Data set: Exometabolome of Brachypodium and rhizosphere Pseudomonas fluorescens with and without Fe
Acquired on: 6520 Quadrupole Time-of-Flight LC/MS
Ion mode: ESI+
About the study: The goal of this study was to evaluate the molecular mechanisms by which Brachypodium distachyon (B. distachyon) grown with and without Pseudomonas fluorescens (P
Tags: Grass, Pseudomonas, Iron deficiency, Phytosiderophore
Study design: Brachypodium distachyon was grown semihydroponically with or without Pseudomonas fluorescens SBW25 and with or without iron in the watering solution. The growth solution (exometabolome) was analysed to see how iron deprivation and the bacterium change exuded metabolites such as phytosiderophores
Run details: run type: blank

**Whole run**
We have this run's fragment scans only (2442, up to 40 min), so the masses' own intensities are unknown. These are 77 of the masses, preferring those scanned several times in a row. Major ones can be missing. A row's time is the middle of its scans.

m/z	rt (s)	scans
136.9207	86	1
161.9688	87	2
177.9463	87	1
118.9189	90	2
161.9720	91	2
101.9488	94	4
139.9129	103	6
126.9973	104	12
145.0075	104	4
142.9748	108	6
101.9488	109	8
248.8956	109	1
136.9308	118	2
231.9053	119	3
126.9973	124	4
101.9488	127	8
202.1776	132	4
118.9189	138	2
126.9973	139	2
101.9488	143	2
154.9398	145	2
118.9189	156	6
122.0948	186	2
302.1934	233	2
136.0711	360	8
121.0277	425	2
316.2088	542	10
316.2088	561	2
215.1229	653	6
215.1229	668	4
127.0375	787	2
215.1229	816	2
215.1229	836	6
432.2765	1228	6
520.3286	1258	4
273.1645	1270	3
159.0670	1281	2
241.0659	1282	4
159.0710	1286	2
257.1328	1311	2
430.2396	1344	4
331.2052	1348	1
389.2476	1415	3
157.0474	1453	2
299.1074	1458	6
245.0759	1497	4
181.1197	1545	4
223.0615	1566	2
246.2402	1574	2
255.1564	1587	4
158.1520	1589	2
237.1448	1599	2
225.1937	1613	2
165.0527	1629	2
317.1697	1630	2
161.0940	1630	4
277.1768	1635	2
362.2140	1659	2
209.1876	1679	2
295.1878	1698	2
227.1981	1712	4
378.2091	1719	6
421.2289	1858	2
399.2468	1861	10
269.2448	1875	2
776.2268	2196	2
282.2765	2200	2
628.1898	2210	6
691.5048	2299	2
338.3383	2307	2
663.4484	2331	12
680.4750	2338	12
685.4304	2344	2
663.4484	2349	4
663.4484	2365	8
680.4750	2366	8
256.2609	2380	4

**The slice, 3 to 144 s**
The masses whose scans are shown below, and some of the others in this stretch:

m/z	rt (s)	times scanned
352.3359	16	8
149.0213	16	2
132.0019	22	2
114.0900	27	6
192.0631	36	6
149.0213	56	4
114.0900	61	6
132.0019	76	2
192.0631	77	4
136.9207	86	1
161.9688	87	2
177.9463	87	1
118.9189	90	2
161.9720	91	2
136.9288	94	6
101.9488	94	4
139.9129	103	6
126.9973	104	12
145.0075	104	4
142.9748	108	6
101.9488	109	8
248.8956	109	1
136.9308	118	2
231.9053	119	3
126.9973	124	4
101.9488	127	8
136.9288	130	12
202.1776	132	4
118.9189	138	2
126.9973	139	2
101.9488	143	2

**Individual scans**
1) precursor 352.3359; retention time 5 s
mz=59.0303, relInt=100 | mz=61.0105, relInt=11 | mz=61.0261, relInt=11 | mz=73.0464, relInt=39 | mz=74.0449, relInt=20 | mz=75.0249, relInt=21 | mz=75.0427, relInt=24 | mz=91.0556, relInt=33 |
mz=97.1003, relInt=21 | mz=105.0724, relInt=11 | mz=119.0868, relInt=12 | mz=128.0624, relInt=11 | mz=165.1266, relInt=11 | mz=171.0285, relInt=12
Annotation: By mass alone: 97.1003 C7H13+, 75.0427 C3H7O2+. No confident formula. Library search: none.

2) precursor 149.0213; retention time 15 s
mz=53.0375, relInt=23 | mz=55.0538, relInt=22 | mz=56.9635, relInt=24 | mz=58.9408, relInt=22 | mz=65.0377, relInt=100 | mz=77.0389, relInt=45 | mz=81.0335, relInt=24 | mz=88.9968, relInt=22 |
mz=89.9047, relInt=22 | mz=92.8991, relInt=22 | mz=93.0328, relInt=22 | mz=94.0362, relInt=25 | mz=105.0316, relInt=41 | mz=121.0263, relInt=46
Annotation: Ion formula probably C8H5O3+.

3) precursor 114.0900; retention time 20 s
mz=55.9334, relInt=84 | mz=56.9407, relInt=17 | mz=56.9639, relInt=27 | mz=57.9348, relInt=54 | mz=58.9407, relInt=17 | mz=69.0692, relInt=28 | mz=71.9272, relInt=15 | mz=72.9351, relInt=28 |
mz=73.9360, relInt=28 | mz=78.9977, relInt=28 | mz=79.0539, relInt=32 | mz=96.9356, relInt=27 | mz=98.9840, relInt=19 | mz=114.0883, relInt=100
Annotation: Mass differences fit H2O + NH3 to 79.0539, CH3NO to 69.0692. By mass alone: 69.0692 C5H9+. No confident formula. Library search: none.

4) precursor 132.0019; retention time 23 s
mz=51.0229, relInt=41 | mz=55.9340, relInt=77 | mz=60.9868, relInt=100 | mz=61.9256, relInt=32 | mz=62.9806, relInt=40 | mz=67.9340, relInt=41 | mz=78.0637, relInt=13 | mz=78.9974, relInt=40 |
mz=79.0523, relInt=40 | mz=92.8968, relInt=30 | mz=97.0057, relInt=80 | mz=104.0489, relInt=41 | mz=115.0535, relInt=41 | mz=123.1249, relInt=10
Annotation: Reads as inorganic or metal-containing ion. This scan alone may not settle the call.

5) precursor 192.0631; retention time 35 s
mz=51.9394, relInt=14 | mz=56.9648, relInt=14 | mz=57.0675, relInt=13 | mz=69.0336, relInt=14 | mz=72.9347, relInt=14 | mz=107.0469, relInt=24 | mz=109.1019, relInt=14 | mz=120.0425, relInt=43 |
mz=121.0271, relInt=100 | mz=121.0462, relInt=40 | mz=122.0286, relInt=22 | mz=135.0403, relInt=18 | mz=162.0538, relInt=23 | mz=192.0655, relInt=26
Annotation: Ion formula probably C10H10NO3+. This scan alone may not settle the call. Some main peaks are unassigned, so the spectrum may be mixed.

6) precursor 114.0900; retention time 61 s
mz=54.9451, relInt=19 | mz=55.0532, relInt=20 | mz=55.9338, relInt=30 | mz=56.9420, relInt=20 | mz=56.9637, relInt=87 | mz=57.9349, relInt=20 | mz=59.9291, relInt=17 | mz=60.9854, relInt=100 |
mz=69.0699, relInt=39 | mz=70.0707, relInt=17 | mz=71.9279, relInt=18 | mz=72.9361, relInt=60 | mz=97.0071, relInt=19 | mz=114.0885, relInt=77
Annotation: Mass differences fit CH3NO to 69.0699. By mass alone: 69.0699 C5H9+, 55.0532 C4H7+. No confident formula. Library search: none.

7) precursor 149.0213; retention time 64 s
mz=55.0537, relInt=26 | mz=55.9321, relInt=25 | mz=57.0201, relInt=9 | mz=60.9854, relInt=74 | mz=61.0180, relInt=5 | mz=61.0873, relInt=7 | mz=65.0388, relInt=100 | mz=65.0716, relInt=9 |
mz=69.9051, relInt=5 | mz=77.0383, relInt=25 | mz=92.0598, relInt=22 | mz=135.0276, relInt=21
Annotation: Ion formula probably C8H5O3+. This scan alone may not settle the call. Some main peaks are unassigned, so the spectrum may be mixed.

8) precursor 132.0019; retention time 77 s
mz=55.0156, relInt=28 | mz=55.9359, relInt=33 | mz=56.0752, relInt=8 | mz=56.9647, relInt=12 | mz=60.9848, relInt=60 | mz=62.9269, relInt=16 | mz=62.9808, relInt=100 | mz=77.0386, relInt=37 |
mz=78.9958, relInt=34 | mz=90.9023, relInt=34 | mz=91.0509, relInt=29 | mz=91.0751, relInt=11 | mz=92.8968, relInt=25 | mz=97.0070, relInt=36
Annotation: Reads as inorganic or metal-containing ion. This scan alone may not settle the call.

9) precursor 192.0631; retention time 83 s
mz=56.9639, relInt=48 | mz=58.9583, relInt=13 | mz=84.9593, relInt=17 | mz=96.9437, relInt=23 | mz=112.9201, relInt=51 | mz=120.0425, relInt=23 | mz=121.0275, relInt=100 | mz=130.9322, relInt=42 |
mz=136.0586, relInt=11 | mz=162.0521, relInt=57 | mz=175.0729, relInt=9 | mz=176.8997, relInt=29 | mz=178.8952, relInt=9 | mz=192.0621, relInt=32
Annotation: Ion formula probably C10H10NO3+. This scan alone may not settle the call. Some main peaks are unassigned, so the spectrum may be mixed.

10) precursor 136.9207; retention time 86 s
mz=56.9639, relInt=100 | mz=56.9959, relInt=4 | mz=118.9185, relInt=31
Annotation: Reads as inorganic or metal-containing ion. This scan alone may not settle the call.

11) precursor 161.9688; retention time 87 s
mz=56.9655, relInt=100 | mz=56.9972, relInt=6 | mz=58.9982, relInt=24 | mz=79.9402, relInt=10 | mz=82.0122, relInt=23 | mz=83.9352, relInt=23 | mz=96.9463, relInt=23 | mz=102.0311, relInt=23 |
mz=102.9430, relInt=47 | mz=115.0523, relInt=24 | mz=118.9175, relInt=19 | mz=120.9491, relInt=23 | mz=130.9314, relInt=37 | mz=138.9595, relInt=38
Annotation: Mass differences fit SO3 to 82.0122. By mass alone: 56.9972 C2HO2+. No confident formula. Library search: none.

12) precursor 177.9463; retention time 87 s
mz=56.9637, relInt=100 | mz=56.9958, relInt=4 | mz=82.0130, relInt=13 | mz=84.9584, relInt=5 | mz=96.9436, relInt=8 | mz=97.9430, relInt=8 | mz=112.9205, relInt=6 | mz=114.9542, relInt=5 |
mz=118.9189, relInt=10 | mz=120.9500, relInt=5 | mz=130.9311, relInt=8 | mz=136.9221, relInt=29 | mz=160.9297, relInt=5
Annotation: Reads as inorganic or metal-containing ion.

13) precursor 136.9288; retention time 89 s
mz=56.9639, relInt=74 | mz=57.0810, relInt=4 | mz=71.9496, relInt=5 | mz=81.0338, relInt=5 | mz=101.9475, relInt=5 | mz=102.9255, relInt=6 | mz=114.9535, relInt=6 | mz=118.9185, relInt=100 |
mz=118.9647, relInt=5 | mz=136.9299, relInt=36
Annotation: Reads as inorganic or metal-containing ion.

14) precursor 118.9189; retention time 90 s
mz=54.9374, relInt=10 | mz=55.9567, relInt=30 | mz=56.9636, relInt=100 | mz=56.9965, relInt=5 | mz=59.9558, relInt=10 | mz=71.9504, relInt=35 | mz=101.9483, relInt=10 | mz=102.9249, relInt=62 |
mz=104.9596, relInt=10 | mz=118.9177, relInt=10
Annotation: Reads as inorganic or metal-containing ion.

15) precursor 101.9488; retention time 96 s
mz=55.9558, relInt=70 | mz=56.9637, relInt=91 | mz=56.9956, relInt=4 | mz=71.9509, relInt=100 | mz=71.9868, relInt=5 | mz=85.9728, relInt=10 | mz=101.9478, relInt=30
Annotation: Reads as inorganic or metal-containing ion.

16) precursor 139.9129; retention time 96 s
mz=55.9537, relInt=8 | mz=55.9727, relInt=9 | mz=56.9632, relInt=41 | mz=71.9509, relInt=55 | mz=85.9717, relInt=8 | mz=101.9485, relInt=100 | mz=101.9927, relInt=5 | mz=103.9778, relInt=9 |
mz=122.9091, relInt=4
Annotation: Reads as inorganic or metal-containing ion.

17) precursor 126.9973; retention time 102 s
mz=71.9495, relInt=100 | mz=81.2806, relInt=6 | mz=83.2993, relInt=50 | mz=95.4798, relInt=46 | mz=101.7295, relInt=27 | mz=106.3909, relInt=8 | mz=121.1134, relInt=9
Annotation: Reads as inorganic or metal-containing ion. This scan alone may not settle the call.

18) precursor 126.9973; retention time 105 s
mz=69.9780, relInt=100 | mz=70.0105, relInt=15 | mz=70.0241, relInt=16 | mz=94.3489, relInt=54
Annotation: Reads as inorganic or metal-containing ion.

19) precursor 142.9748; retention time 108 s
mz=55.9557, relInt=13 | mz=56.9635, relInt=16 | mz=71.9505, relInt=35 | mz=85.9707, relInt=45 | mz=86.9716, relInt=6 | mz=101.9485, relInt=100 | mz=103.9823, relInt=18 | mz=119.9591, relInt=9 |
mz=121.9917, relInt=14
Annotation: Reads as inorganic or metal-containing ion.

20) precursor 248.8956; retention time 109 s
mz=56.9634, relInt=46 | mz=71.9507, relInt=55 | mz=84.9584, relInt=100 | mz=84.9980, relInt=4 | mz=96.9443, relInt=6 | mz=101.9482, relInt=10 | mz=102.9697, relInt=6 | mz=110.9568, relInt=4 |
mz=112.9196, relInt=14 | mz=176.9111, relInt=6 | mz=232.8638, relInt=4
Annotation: Reads as inorganic or metal-containing ion.

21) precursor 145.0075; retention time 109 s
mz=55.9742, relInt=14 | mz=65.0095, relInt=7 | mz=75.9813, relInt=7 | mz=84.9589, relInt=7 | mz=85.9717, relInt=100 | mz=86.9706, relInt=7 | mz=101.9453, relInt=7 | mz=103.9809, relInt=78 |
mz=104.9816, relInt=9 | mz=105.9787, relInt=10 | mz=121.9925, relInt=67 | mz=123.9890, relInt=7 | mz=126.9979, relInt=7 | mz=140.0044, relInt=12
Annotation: Reads as inorganic or metal-containing ion.

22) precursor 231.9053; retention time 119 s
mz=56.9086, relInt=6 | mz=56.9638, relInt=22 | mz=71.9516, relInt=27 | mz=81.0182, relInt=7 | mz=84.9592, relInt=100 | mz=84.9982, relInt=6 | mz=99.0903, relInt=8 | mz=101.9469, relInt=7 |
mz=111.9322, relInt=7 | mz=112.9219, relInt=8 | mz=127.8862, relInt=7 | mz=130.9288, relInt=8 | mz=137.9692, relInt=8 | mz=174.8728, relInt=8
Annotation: Reads as inorganic or metal-containing ion.

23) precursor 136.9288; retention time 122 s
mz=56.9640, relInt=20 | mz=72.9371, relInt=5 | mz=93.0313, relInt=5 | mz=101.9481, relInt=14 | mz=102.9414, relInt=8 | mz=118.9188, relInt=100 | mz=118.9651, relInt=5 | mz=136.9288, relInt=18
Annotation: Reads as inorganic or metal-containing ion.

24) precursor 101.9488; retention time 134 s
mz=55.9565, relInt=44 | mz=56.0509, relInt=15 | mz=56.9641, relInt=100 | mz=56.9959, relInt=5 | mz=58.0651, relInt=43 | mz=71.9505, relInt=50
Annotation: Reads as inorganic or metal-containing ion.

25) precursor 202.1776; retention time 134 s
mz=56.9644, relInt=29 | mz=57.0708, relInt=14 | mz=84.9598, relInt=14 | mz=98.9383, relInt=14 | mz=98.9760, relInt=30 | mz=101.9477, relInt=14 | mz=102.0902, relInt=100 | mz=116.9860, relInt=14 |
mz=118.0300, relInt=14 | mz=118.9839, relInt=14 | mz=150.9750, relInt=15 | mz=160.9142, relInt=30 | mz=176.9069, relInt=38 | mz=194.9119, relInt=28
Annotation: The ion is C11H24NO2+. This scan alone may not settle the call. Some main peaks are unassigned, so the spectrum may be mixed.

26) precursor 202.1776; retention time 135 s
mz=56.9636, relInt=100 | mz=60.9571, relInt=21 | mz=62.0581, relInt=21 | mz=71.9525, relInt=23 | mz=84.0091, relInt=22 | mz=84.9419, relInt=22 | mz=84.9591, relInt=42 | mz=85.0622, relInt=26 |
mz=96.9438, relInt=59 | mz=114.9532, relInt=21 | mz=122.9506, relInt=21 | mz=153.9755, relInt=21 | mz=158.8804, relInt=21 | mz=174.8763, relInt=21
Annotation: Ion formula probably C11H24NO2+. This scan alone may not settle the call. Some main peaks are unassigned, so the spectrum may be mixed.

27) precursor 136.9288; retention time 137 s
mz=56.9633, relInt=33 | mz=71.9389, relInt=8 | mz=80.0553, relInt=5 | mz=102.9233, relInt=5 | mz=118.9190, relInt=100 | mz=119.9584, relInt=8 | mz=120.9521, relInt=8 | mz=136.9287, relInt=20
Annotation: Reads as inorganic or metal-containing ion.

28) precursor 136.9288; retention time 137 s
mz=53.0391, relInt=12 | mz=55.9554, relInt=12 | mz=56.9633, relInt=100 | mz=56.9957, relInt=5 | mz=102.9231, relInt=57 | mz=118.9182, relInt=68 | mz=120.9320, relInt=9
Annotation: Reads as inorganic or metal-containing ion.

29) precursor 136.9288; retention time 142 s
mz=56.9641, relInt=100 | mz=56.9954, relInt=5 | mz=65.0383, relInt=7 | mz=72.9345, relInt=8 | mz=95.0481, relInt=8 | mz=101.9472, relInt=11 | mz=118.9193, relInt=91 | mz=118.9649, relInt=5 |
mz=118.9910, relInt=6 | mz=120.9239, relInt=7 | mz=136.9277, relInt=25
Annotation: Reads as inorganic or metal-containing ion.

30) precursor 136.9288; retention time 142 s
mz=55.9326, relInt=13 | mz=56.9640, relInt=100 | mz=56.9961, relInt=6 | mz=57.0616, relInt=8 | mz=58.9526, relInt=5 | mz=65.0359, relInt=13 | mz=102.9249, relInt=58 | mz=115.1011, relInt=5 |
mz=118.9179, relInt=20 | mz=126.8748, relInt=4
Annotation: Reads as inorganic or metal-containing ion.

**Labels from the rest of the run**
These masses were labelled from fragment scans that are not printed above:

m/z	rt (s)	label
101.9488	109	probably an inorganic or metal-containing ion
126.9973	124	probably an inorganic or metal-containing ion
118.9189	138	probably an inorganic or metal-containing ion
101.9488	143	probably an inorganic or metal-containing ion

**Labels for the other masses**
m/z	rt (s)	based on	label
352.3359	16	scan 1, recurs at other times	unknown (perhaps background, or a peak's tail)
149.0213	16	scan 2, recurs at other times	tentatively C8H5O3+ (perhaps background, or a peak's tail)
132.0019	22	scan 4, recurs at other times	probably an inorganic or metal-containing ion (perhaps background, or a peak's tail)
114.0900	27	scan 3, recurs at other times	unknown (perhaps background, or a peak's tail)
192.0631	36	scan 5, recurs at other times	tentatively C10H10NO3+ (the spectrum may be mixed) (perhaps background, or a peak's tail)
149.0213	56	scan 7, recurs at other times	tentatively C8H5O3+ (the spectrum may be mixed) (perhaps background, or a peak's tail)
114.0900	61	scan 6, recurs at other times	unknown (perhaps background, or a peak's tail)
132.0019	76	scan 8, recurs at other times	probably an inorganic or metal-containing ion (perhaps background, or a peak's tail)
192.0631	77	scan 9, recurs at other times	tentatively C10H10NO3+ (the spectrum may be mixed) (perhaps background, or a peak's tail)
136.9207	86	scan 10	probably an inorganic or metal-containing ion
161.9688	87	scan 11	unknown
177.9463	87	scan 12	probably an inorganic or metal-containing ion
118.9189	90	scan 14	probably an inorganic or metal-containing ion
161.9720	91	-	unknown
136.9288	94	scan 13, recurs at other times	probably an inorganic or metal-containing ion (perhaps background, or a peak's tail)
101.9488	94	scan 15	probably an inorganic or metal-containing ion
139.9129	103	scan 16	probably an inorganic or metal-containing ion
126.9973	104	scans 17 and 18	probably an inorganic or metal-containing ion
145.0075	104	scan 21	probably an inorganic or metal-containing ion
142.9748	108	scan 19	probably an inorganic or metal-containing ion
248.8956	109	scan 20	probably an inorganic or metal-containing ion
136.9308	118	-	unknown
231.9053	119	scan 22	probably an inorganic or metal-containing ion
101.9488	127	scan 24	probably an inorganic or metal-containing ion
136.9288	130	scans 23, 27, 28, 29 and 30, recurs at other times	probably an inorganic or metal-containing ion (perhaps background, or a peak's tail)
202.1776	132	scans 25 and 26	probably C11H24NO2+ (the spectrum may be mixed)
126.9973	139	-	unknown